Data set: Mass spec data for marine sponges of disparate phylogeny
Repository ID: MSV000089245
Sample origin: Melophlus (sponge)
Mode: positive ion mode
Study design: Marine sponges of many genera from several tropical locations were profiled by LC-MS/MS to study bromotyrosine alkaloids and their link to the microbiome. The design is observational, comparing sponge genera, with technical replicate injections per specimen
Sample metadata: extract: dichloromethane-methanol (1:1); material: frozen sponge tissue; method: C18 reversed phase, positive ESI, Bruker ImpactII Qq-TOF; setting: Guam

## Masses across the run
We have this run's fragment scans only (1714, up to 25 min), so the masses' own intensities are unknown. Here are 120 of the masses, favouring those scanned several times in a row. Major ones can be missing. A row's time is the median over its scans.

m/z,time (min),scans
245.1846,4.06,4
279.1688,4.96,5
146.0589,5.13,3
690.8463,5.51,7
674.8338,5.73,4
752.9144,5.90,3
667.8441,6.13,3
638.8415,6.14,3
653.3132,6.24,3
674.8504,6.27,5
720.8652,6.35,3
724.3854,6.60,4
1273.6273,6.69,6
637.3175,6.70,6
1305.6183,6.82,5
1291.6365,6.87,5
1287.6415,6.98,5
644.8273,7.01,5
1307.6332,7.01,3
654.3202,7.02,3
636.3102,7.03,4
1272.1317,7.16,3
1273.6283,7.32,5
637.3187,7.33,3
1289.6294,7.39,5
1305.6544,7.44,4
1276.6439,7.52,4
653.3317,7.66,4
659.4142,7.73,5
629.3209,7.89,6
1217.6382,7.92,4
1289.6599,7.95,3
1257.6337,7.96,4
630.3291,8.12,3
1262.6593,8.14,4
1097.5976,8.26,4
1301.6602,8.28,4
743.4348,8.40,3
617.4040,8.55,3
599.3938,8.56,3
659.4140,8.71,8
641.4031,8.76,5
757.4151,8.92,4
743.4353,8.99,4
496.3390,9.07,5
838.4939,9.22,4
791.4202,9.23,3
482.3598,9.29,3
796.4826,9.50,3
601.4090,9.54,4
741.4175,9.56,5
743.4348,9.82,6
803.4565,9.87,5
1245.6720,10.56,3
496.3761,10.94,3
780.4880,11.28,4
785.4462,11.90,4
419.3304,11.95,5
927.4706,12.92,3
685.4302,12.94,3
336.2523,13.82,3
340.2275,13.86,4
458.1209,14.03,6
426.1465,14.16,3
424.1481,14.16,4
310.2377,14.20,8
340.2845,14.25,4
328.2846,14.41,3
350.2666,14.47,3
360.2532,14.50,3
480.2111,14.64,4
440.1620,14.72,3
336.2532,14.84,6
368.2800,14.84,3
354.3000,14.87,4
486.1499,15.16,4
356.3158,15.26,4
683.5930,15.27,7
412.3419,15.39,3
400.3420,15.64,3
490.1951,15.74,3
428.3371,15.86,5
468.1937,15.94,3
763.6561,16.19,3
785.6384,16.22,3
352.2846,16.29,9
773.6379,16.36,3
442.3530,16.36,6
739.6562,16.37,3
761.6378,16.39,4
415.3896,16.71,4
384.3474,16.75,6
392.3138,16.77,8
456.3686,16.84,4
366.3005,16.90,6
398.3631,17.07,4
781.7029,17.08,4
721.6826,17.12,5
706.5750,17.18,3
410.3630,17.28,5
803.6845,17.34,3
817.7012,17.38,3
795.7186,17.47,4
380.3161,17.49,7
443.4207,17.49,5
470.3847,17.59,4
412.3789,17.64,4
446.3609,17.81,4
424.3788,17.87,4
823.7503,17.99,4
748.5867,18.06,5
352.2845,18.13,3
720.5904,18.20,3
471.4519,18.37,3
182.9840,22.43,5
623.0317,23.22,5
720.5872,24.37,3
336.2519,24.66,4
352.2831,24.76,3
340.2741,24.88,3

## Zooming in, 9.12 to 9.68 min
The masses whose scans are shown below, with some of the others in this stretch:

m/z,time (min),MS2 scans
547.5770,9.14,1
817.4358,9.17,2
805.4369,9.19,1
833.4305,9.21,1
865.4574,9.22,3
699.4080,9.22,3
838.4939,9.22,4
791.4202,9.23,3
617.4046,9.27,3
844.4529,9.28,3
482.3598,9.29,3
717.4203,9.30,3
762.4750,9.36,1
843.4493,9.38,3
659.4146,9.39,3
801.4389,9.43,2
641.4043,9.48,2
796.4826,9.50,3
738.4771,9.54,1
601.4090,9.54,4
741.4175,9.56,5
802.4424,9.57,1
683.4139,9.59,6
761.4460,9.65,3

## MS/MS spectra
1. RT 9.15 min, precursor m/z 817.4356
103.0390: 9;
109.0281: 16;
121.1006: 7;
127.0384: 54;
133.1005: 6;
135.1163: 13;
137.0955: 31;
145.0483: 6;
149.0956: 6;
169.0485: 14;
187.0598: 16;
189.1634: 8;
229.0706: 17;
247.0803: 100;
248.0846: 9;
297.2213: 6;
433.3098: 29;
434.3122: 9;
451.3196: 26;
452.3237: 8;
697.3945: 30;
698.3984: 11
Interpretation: Best ion formula, uncertain: C44H65O14+.
Peak formulas, by exact mass: 103.0390 = C4H7O3+; 109.0281 = C6H5O2+; 121.1006 = C9H13+; 127.0384 = C6H7O3+; 133.1005 = C10H13+; 135.1163 = C10H15+; 137.0955 = C9H13O+; 145.0483 = C6H9O4+; 149.0956 = C10H13O+; 169.0485 = C8H9O4+; 187.0598 = C8H11O5+; 189.1634 = C14H21+; 229.0706 = C10H13O6+; 247.0803 = C10H15O7+; 297.2213 = C21H29O+; 433.3098 = C30H41O2+; 451.3196 = C30H43O3+; 697.3945 = C40H57O10+ (loss of C4H8O4)

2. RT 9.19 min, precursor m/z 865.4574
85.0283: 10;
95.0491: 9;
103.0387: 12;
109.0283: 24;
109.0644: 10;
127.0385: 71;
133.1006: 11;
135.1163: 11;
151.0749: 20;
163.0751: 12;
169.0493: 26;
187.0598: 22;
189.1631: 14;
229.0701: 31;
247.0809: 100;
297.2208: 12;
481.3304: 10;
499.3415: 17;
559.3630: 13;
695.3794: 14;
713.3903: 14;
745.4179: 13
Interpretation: Ion C45H69O16+, likely [M+H]+ of C45H68O16; structure open.
Peak formulas, by exact mass: 85.0283 = C4H5O2+; 95.0491 = C6H7O+; 103.0387 = C4H7O3+; 109.0283 = C6H5O2+; 109.0644 = C7H9O+; 127.0385 = C6H7O3+; 133.1006 = C10H13+; 135.1163 = C10H15+; 151.0749 = C9H11O2+; 163.0751 = C10H11O2+; 169.0493 = C8H9O4+; 187.0598 = C8H11O5+; 189.1631 = C14H21+; 229.0701 = C10H13O6+; 247.0809 = C10H15O7+; 297.2208 = C21H29O+; 481.3304 = C31H45O4+; 499.3415 = C31H47O5+; 695.3794 = C33H59O15+ (loss of C12H10O); 745.4179 = C41H61O12+ (loss of C4H8O4)

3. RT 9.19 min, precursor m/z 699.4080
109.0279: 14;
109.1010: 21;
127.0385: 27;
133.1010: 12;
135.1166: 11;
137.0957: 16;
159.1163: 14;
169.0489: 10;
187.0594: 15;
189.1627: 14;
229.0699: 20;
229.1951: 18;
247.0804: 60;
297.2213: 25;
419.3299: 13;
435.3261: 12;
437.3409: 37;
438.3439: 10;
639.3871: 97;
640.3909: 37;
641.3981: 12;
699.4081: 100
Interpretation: Best ion formula, uncertain: C40H59O10+. This ion alone may not settle the call.
Peak formulas, by exact mass: 109.0279 = C6H5O2+; 109.1010 = C8H13+; 127.0385 = C6H7O3+; 133.1010 = C10H13+; 135.1166 = C10H15+; 137.0957 = C9H13O+; 159.1163 = C12H15+; 169.0489 = C8H9O4+; 187.0594 = C8H11O5+; 189.1627 = C14H21+; 229.0699 = C10H13O6+; 229.1951 = C17H25+; 247.0804 = C10H15O7+; 297.2213 = C21H29O+; 419.3299 = C30H43O+; 435.3261 = C30H43O2+; 437.3409 = C30H45O2+; 639.3871 = C38H55O8+ (loss of C2H4O2); 641.3981 = C38H57O8+ (loss of C2H2O2); 699.4081 = precursor

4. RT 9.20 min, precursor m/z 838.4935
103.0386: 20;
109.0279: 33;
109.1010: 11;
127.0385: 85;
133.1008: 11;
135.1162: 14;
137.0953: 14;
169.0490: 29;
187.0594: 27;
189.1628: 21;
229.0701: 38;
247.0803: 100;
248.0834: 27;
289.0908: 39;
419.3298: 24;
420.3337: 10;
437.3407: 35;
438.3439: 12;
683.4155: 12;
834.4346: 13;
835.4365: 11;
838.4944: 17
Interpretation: Ion C44H72NO14+, likely [M+NH4]+ of C44H68O14; structure open. Class: Prenol lipids.
Peak formulas, by exact mass: 103.0386 = C4H7O3+; 109.0279 = C6H5O2+; 109.1010 = C8H13+; 127.0385 = C6H7O3+; 133.1008 = C10H13+; 135.1162 = C10H15+; 137.0953 = C9H13O+; 169.0490 = C8H9O4+; 187.0594 = C8H11O5+; 189.1628 = C14H21+; 229.0701 = C10H13O6+; 247.0803 = C10H15O7+; 289.0908 = C12H17O8+; 419.3298 = C30H43O+; 437.3407 = C30H45O2+; 683.4155 = C33H63O14+ (loss of C11H9N); 838.4944 = precursor

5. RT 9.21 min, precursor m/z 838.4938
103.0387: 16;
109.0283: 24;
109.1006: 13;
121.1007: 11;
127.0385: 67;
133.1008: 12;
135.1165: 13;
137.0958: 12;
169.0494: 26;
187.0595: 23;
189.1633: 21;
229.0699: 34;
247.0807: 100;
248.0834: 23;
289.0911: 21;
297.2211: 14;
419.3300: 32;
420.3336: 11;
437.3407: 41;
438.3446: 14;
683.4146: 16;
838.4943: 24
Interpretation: Ion C44H72NO14+, likely [M+NH4]+ of C44H68O14; structure open. Class: Prenol lipids.
Peak formulas, by exact mass: 103.0387 = C4H7O3+; 109.0283 = C6H5O2+; 109.1006 = C8H13+; 121.1007 = C9H13+; 127.0385 = C6H7O3+; 133.1008 = C10H13+; 135.1165 = C10H15+; 137.0958 = C9H13O+; 169.0494 = C8H9O4+; 187.0595 = C8H11O5+; 189.1633 = C14H21+; 229.0699 = C10H13O6+; 247.0807 = C10H15O7+; 289.0911 = C12H17O8+; 297.2211 = C21H29O+; 419.3300 = C30H43O+; 437.3407 = C30H45O2+; 683.4146 = C33H63O14+ (loss of C11H9N); 838.4943 = precursor

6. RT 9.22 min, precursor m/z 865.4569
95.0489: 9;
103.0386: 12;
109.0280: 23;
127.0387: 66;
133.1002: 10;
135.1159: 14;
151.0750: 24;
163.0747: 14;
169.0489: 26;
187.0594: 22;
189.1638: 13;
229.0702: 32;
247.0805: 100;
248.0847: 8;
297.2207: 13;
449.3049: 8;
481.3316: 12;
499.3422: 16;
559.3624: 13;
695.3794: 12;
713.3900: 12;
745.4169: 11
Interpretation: Ion C45H69O16+, likely [M+H]+ of C45H68O16; structure open.
Peak formulas, by exact mass: 95.0489 = C6H7O+; 103.0386 = C4H7O3+; 109.0280 = C6H5O2+; 127.0387 = C6H7O3+; 133.1002 = C10H13+; 135.1159 = C10H15+; 151.0750 = C9H11O2+; 163.0747 = C10H11O2+; 169.0489 = C8H9O4+; 187.0594 = C8H11O5+; 189.1638 = C14H21+; 229.0702 = C10H13O6+; 247.0805 = C10H15O7+; 297.2207 = C21H29O+; 449.3049 = C30H41O3+; 481.3316 = C31H45O4+; 499.3422 = C31H47O5+; 559.3624 = C33H51O7+; 695.3794 = C33H59O15+ (loss of C12H10O); 745.4169 = C41H61O12+ (loss of C4H8O4)

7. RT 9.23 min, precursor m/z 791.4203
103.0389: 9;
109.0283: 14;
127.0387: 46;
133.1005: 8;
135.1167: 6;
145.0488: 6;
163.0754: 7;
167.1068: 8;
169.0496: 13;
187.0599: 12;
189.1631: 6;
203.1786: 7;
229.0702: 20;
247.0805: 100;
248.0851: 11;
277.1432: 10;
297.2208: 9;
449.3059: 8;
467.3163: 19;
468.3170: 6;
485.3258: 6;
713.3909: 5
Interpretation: Ion C42H63O14+, likely [M+H]+ of C42H62O14; structure open.
Peak formulas, by exact mass: 103.0389 = C4H7O3+; 109.0283 = C6H5O2+; 127.0387 = C6H7O3+; 133.1005 = C10H13+; 135.1167 = C10H15+; 145.0488 = C6H9O4+; 163.0754 = C10H11O2+; 167.1068 = C10H15O2+; 169.0496 = C8H9O4+; 187.0599 = C8H11O5+; 189.1631 = C14H21+; 203.1786 = C15H23+; 229.0702 = C10H13O6+; 247.0805 = C10H15O7+; 277.1432 = C16H21O4+; 297.2208 = C21H29O+; 449.3059 = C30H41O3+; 467.3163 = C30H43O4+; 485.3258 = C30H45O5+; 713.3909 = C40H57O11+ (loss of C2H6O3)

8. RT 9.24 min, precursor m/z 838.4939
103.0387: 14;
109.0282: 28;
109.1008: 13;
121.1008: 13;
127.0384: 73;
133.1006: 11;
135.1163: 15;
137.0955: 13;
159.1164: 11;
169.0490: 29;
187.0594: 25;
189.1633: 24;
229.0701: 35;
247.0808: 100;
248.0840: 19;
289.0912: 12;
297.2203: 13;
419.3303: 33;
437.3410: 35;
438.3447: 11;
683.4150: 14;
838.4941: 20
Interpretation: Ion C44H72NO14+, likely [M+NH4]+ of C44H68O14; structure open.
Peak formulas, by exact mass: 103.0387 = C4H7O3+; 109.0282 = C6H5O2+; 109.1008 = C8H13+; 121.1008 = C9H13+; 127.0384 = C6H7O3+; 133.1006 = C10H13+; 135.1163 = C10H15+; 137.0955 = C9H13O+; 159.1164 = C12H15+; 169.0490 = C8H9O4+; 187.0594 = C8H11O5+; 189.1633 = C14H21+; 229.0701 = C10H13O6+; 247.0808 = C10H15O7+; 289.0912 = C12H17O8+; 297.2203 = C21H29O+; 419.3303 = C30H43O+; 437.3410 = C30H45O2+; 683.4150 = C33H63O14+ (loss of C11H9N); 838.4941 = precursor

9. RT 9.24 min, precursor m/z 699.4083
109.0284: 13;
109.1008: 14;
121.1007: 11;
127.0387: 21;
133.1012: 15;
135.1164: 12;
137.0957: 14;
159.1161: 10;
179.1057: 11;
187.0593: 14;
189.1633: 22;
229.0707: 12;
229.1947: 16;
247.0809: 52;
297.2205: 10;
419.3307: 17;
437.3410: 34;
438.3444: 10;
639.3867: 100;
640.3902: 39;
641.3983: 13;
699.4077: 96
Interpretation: Best ion formula, uncertain: C40H59O10+. This ion alone may not settle the call.
Peak formulas, by exact mass: 109.0284 = C6H5O2+; 109.1008 = C8H13+; 121.1007 = C9H13+; 127.0387 = C6H7O3+; 133.1012 = C10H13+; 135.1164 = C10H15+; 137.0957 = C9H13O+; 159.1161 = C12H15+; 179.1057 = C11H15O2+; 187.0593 = C8H11O5+; 189.1633 = C14H21+; 229.0707 = C10H13O6+; 229.1947 = C17H25+; 247.0809 = C10H15O7+; 297.2205 = C21H29O+; 419.3307 = C30H43O+; 437.3410 = C30H45O2+; 639.3867 = C38H55O8+ (loss of C2H4O2); 641.3983 = C38H57O8+ (loss of C2H2O2); 699.4077 = precursor

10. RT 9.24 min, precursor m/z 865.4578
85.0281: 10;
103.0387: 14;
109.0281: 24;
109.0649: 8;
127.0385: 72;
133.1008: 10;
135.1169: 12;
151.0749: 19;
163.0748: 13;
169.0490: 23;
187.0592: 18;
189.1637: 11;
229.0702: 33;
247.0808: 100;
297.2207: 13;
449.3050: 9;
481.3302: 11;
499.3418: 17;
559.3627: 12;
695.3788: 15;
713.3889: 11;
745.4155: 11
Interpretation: Ion C45H69O16+, likely [M+H]+ of C45H68O16; structure open.
Peak formulas, by exact mass: 85.0281 = C4H5O2+; 103.0387 = C4H7O3+; 109.0281 = C6H5O2+; 109.0649 = C7H9O+; 127.0385 = C6H7O3+; 133.1008 = C10H13+; 135.1169 = C10H15+; 151.0749 = C9H11O2+; 163.0748 = C10H11O2+; 169.0490 = C8H9O4+; 187.0592 = C8H11O5+; 189.1637 = C14H21+; 229.0702 = C10H13O6+; 247.0808 = C10H15O7+; 297.2207 = C21H29O+; 449.3050 = C30H41O3+; 481.3302 = C31H45O4+; 499.3418 = C31H47O5+; 559.3627 = C33H51O7+; 695.3788 = C33H59O15+ (loss of C12H10O); 745.4155 = C41H61O12+ (loss of C4H8O4)

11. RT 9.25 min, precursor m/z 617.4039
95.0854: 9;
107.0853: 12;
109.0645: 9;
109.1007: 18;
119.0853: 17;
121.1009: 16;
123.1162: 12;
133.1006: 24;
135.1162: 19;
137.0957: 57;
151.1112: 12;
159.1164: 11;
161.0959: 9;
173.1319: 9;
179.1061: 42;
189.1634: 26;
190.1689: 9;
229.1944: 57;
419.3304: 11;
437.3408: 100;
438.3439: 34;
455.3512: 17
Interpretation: Best ion formula, uncertain: C36H57O8+.
Peak formulas, by exact mass: 95.0854 = C7H11+; 107.0853 = C8H11+; 109.0645 = C7H9O+; 109.1007 = C8H13+; 119.0853 = C9H11+; 121.1009 = C9H13+; 123.1162 = C9H15+; 133.1006 = C10H13+; 135.1162 = C10H15+; 137.0957 = C9H13O+; 151.1112 = C10H15O+; 159.1164 = C12H15+; 161.0959 = C11H13O+; 173.1319 = C13H17+; 179.1061 = C11H15O2+; 189.1634 = C14H21+; 229.1944 = C17H25+; 419.3304 = C30H43O+ (loss of C6H14O7); 437.3408 = C30H45O2+ (loss of C6H12O6); 455.3512 = C30H47O3+ (loss of C6H10O5)

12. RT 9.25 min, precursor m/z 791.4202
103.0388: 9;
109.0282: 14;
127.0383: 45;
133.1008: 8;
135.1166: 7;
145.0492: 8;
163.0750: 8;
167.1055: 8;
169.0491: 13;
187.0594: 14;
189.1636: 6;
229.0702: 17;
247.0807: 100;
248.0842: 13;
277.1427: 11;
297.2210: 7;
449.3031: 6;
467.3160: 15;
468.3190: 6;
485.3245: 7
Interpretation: Ion C42H63O14+, likely [M+H]+ of C42H62O14; structure open.
Peak formulas, by exact mass: 103.0388 = C4H7O3+; 109.0282 = C6H5O2+; 127.0383 = C6H7O3+; 133.1008 = C10H13+; 135.1166 = C10H15+; 145.0492 = C6H9O4+; 163.0750 = C10H11O2+; 167.1055 = C10H15O2+; 169.0491 = C8H9O4+; 187.0594 = C8H11O5+; 189.1636 = C14H21+; 229.0702 = C10H13O6+; 247.0807 = C10H15O7+; 277.1427 = C16H21O4+; 297.2210 = C21H29O+; 449.3031 = C30H41O3+; 467.3160 = C30H43O4+; 485.3245 = C30H45O5+

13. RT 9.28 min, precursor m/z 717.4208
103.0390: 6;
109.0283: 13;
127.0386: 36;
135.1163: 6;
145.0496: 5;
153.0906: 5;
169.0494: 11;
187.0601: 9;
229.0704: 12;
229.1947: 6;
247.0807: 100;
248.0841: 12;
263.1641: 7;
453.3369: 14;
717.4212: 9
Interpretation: Ion C40H61O11+, likely [M+H]+ of C40H60O11; structure open.
Peak formulas, by exact mass: 103.0390 = C4H7O3+; 109.0283 = C6H5O2+; 127.0386 = C6H7O3+; 135.1163 = C10H15+; 145.0496 = C6H9O4+; 153.0906 = C9H13O2+; 169.0494 = C8H9O4+; 187.0601 = C8H11O5+; 229.0704 = C10H13O6+; 229.1947 = C17H25+; 247.0807 = C10H15O7+; 263.1641 = C16H23O3+; 453.3369 = C30H45O3+; 717.4212 = precursor

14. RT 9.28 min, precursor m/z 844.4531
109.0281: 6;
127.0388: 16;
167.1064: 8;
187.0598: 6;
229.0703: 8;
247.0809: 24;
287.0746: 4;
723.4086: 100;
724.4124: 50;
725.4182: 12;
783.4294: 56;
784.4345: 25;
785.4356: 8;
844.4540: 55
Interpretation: Ion C44H68NaO14+, likely [M+Na]+ of C44H68O14; structure open. Class: Prenol lipids. What was isolated is the M+1 isotope of that ion.

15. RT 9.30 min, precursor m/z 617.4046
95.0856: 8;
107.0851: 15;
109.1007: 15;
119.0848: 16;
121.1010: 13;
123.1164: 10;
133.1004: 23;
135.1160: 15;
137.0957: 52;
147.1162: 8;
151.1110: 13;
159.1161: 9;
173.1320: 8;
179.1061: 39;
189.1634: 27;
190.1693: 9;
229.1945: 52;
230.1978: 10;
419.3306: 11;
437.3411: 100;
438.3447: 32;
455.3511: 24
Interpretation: Best ion formula, uncertain: C36H57O8+.
Peak formulas, by exact mass: 95.0856 = C7H11+; 107.0851 = C8H11+; 109.1007 = C8H13+; 119.0848 = C9H11+; 121.1010 = C9H13+; 123.1164 = C9H15+; 133.1004 = C10H13+; 135.1160 = C10H15+; 137.0957 = C9H13O+; 147.1162 = C11H15+; 151.1110 = C10H15O+; 159.1161 = C12H15+; 173.1320 = C13H17+; 179.1061 = C11H15O2+; 189.1634 = C14H21+; 229.1945 = C17H25+; 419.3306 = C30H43O+ (loss of C6H14O7); 437.3411 = C30H45O2+ (loss of C6H12O6); 455.3511 = C30H47O3+ (loss of C6H10O5)

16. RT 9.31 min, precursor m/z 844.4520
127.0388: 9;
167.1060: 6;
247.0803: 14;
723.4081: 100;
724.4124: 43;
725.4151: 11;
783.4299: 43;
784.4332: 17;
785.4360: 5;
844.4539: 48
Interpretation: Ion C44H68NaO14+, likely [M+Na]+ of C44H68O14; structure open. What was isolated is the M+1 isotope of that ion.

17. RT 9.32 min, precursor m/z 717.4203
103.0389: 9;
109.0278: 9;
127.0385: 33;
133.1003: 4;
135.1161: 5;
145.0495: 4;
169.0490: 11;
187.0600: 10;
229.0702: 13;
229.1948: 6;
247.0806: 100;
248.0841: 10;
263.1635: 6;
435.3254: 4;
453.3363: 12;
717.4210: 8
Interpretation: Ion C40H61O11+, likely [M+H]+ of C40H60O11; structure open.
Peak formulas, by exact mass: 103.0389 = C4H7O3+; 109.0278 = C6H5O2+; 127.0385 = C6H7O3+; 133.1003 = C10H13+; 135.1161 = C10H15+; 145.0495 = C6H9O4+; 169.0490 = C8H9O4+; 187.0600 = C8H11O5+; 229.0702 = C10H13O6+; 229.1948 = C17H25+; 247.0806 = C10H15O7+; 263.1635 = C16H23O3+; 435.3254 = C30H43O2+; 453.3363 = C30H45O3+; 717.4210 = precursor

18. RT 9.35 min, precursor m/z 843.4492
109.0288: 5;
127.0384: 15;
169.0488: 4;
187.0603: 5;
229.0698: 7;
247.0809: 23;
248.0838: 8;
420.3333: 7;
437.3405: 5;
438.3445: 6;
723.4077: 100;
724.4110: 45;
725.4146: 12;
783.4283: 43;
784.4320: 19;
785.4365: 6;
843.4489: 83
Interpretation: Ion C44H68NaO14+, likely [M+Na]+ of C44H68O14; structure open.
Peak formulas, by exact mass: 109.0288 = C6H5O2+; 127.0384 = C6H7O3+; 169.0488 = C8H9O4+; 187.0603 = C8H11O5+; 229.0698 = C10H13O6+; 247.0809 = C10H15O7+; 843.4489 = precursor
Ranked candidates for C44H68O14 [M+Na]+: 0.13 pouoside D, CC(=O)OC(C=C(C)C(CC1C(C)=CCC(=O)C1(C)C)OC(C)=O)CC=C(C)CCC1C(C)(OC(C)=O)CCC(OC2OC(CO)C(O)C(O)C2OC(C)=O)C1(C)C; 0.87 not listed

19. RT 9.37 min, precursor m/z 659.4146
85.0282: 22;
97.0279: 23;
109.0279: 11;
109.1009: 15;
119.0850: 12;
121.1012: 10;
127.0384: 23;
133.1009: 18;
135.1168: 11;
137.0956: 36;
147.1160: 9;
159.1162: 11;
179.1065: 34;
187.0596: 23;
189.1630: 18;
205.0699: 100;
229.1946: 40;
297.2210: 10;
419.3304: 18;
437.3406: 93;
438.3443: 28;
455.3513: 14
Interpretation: Ion C38H59O9+, likely [M+H]+ of C38H58O9; structure open.
Peak formulas, by exact mass: 85.0282 = C4H5O2+; 97.0279 = C5H5O2+; 109.0279 = C6H5O2+; 109.1009 = C8H13+; 119.0850 = C9H11+; 121.1012 = C9H13+; 127.0384 = C6H7O3+; 133.1009 = C10H13+; 135.1168 = C10H15+; 137.0956 = C9H13O+; 147.1160 = C11H15+; 159.1162 = C12H15+; 179.1065 = C11H15O2+; 187.0596 = C8H11O5+; 189.1630 = C14H21+; 205.0699 = C8H13O6+; 229.1946 = C17H25+; 297.2210 = C21H29O+; 419.3304 = C30H43O+; 437.3406 = C30H45O2+; 455.3513 = C30H47O3+

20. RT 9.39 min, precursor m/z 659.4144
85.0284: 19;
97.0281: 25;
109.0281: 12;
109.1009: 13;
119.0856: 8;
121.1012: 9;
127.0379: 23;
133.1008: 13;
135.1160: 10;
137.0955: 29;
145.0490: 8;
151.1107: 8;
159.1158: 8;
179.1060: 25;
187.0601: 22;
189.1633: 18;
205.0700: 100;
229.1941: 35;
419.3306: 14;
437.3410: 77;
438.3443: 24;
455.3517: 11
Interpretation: Ion C38H59O9+, likely [M+H]+ of C38H58O9; structure open.
Peak formulas, by exact mass: 85.0284 = C4H5O2+; 97.0281 = C5H5O2+; 109.0281 = C6H5O2+; 109.1009 = C8H13+; 119.0856 = C9H11+; 121.1012 = C9H13+; 127.0379 = C6H7O3+; 133.1008 = C10H13+; 135.1160 = C10H15+; 137.0955 = C9H13O+; 145.0490 = C6H9O4+; 151.1107 = C10H15O+; 159.1158 = C12H15+; 179.1060 = C11H15O2+; 187.0601 = C8H11O5+; 189.1633 = C14H21+; 205.0700 = C8H13O6+; 229.1941 = C17H25+; 419.3306 = C30H43O+; 437.3410 = C30H45O2+; 455.3517 = C30H47O3+

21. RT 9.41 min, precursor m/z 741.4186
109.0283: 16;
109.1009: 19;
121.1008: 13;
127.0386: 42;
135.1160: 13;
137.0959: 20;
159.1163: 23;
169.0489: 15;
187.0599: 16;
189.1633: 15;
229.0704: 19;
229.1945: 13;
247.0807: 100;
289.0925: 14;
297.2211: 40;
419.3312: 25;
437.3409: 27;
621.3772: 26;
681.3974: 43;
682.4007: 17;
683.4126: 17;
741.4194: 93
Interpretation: Ion C40H62NaO11+, likely [M+Na]+ of C40H62O11; structure open. A better scan would help confirm this.
Peak formulas, by exact mass: 109.0283 = C6H5O2+; 109.1009 = C8H13+; 121.1008 = C9H13+; 127.0386 = C6H7O3+; 135.1160 = C10H15+; 137.0959 = C9H13O+; 159.1163 = C12H15+; 169.0489 = C8H9O4+; 187.0599 = C8H11O5+; 189.1633 = C14H21+; 229.0704 = C10H13O6+; 229.1945 = C17H25+; 247.0807 = C10H15O7+; 289.0925 = C12H17O8+; 297.2211 = C21H29O+; 419.3312 = C30H43O+; 741.4194 = precursor
Ranked candidates for C40H62O11 [M+Na]+: 0.10 Pouoside I, C=C1CCC(OC2OC(CO)C(O)C(O)C2O)C(C)(C)C1CCC(C)=CCC(C=C(C)C(CC1C(C)=CCC(=O)C1(C)C)OC(C)=O)OC(C)=O; 0.90 not listed

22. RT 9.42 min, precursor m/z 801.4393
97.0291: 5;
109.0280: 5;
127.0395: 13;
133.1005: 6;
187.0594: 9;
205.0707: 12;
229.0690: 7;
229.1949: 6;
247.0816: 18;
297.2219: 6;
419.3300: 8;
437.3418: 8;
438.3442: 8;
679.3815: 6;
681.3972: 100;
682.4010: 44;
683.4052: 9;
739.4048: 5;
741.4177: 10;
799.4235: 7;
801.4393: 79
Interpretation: Ion C42H66NaO13+, likely [M+Na]+ of C42H66O13; structure open.
Peak formulas, by exact mass: 97.0291 = C5H5O2+; 109.0280 = C6H5O2+; 127.0395 = C6H7O3+; 133.1005 = C10H13+; 187.0594 = C8H11O5+; 205.0707 = C8H13O6+; 229.1949 = C17H25+; 247.0816 = C10H15O7+; 297.2219 = C21H29O+; 437.3418 = C30H45O2+; 801.4393 = precursor

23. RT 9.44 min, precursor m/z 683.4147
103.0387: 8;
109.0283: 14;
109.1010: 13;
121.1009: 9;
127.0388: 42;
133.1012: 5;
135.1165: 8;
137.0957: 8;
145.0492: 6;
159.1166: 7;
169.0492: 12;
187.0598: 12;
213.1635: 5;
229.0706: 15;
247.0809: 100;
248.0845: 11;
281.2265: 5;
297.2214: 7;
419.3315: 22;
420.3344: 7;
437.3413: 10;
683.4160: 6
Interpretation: Best ion formula, uncertain: C40H59O9+.
Peak formulas, by exact mass: 103.0387 = C4H7O3+; 109.0283 = C6H5O2+; 109.1010 = C8H13+; 121.1009 = C9H13+; 127.0388 = C6H7O3+; 133.1012 = C10H13+; 135.1165 = C10H15+; 137.0957 = C9H13O+; 145.0492 = C6H9O4+; 159.1166 = C12H15+; 169.0492 = C8H9O4+; 187.0598 = C8H11O5+; 213.1635 = C16H21+; 229.0706 = C10H13O6+; 247.0809 = C10H15O7+; 281.2265 = C21H29+; 297.2214 = C21H29O+; 419.3315 = C30H43O+; 437.3413 = C30H45O2+; 683.4160 = precursor

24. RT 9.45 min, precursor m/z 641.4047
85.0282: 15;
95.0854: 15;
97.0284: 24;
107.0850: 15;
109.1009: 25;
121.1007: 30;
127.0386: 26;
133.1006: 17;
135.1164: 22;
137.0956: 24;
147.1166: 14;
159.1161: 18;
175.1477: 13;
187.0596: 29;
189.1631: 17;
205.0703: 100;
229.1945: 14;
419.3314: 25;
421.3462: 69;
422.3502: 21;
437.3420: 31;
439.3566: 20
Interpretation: Best ion formula, uncertain: C38H57O8+.
Peak formulas, by exact mass: 85.0282 = C4H5O2+; 95.0854 = C7H11+; 97.0284 = C5H5O2+; 107.0850 = C8H11+; 109.1009 = C8H13+; 121.1007 = C9H13+; 127.0386 = C6H7O3+; 133.1006 = C10H13+; 135.1164 = C10H15+; 137.0956 = C9H13O+; 147.1166 = C11H15+; 159.1161 = C12H15+; 175.1477 = C13H19+; 187.0596 = C8H11O5+; 189.1631 = C14H21+; 205.0703 = C8H13O6+; 229.1945 = C17H25+; 419.3314 = C30H43O+; 421.3462 = C30H45O+; 437.3420 = C30H45O2+; 439.3566 = C30H47O2+

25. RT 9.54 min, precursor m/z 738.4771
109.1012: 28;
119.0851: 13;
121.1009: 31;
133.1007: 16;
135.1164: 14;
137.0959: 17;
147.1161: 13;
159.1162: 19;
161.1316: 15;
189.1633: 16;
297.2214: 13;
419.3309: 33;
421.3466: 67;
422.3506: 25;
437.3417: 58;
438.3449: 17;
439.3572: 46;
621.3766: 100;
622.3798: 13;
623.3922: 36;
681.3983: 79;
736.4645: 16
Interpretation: Ion C40H68NO11+, likely [M+NH4]+ of C40H64O11; structure open.
Peak formulas, by exact mass: 109.1012 = C8H13+; 119.0851 = C9H11+; 121.1009 = C9H13+; 133.1007 = C10H13+; 135.1164 = C10H15+; 137.0959 = C9H13O+; 147.1161 = C11H15+; 159.1162 = C12H15+; 161.1316 = C12H17+; 189.1633 = C14H21+; 297.2214 = C21H29O+; 421.3466 = C30H45O+; 437.3417 = C30H45O2+; 439.3572 = C30H47O2+; 621.3766 = C38H53O7+; 623.3922 = C38H55O7+

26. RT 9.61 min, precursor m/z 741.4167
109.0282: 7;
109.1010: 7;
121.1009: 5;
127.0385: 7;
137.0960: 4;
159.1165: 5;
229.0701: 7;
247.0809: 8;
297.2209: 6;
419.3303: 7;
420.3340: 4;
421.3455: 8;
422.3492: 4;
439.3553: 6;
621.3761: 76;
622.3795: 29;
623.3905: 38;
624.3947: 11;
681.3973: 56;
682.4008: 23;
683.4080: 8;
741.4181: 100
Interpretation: Ion C40H62NaO11+, likely [M+Na]+ of C40H62O11; structure open.
Peak formulas, by exact mass: 109.0282 = C6H5O2+; 109.1010 = C8H13+; 121.1009 = C9H13+; 127.0385 = C6H7O3+; 137.0960 = C9H13O+; 159.1165 = C12H15+; 229.0701 = C10H13O6+; 247.0809 = C10H15O7+; 297.2209 = C21H29O+; 741.4181 = precursor
Ranked candidates for C40H62O11 [M+Na]+: 0.13 Pouoside I, C=C1CCC(OC2OC(CO)C(O)C(O)C2O)C(C)(C)C1CCC(C)=CCC(C=C(C)C(CC1C(C)=CCC(=O)C1(C)C)OC(C)=O)OC(C)=O; 0.87 not listed

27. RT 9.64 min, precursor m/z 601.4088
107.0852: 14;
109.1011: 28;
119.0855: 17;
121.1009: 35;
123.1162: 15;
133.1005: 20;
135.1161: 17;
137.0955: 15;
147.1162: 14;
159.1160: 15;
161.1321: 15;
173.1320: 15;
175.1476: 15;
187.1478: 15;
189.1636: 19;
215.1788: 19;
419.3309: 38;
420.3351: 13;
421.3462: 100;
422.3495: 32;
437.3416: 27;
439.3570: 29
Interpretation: The ion is C36H57O7+.
Peak formulas, by exact mass: 107.0852 = C8H11+; 109.1011 = C8H13+; 119.0855 = C9H11+; 121.1009 = C9H13+; 123.1162 = C9H15+; 133.1005 = C10H13+; 135.1161 = C10H15+; 137.0955 = C9H13O+; 147.1162 = C11H15+; 159.1160 = C12H15+; 161.1321 = C12H17+; 173.1320 = C13H17+; 175.1476 = C13H19+; 187.1478 = C14H19+; 189.1636 = C14H21+; 215.1788 = C16H23+; 419.3309 = C30H43O+ (loss of C6H14O6); 421.3462 = C30H45O+ (loss of C6H12O6); 437.3416 = C30H45O2+ (loss of C6H12O5); 439.3570 = C30H47O2+ (loss of C6H10O5)

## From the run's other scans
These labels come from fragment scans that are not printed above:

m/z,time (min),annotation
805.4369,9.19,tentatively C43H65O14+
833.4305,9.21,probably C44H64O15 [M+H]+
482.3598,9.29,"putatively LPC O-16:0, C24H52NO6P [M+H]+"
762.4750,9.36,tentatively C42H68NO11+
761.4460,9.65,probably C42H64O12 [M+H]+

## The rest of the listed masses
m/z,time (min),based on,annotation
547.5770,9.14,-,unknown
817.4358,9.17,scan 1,tentatively C44H65O14+
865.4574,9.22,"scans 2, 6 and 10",probably C45H68O16 [M+H]+
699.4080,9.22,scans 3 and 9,tentatively C40H59O10+
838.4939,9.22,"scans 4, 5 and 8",probably C44H68O14 [M+NH4]+
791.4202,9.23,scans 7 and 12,probably C42H62O14 [M+H]+
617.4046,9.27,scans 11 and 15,tentatively C36H57O8+
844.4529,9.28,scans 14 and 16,perhaps an isotope peak of C44H68NaO14+
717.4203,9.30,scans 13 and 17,probably C40H60O11 [M+H]+
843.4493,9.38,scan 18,probably C44H68O14 [M+Na]+
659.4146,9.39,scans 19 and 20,probably C38H58O9 [M+H]+
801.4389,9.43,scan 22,probably C42H66O13 [M+Na]+
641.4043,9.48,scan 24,tentatively C38H57O8+
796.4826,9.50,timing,probably [M+NH4]+ of the molecule that gives 801.4389 (C42H66O13)
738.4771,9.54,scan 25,probably C40H64O11 [M+NH4]+
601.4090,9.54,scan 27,C36H57O7+
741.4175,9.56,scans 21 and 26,probably C40H62O11 [M+Na]+
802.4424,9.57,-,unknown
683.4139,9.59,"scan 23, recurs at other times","tentatively C40H59O9+ (perhaps background, or a peak's tail)"

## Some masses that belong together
- At 9.43 min, 2 masses probably come from one molecule, C42H66O13: 801.4389 [M+Na]+ and 796.4826 [M+NH4]+.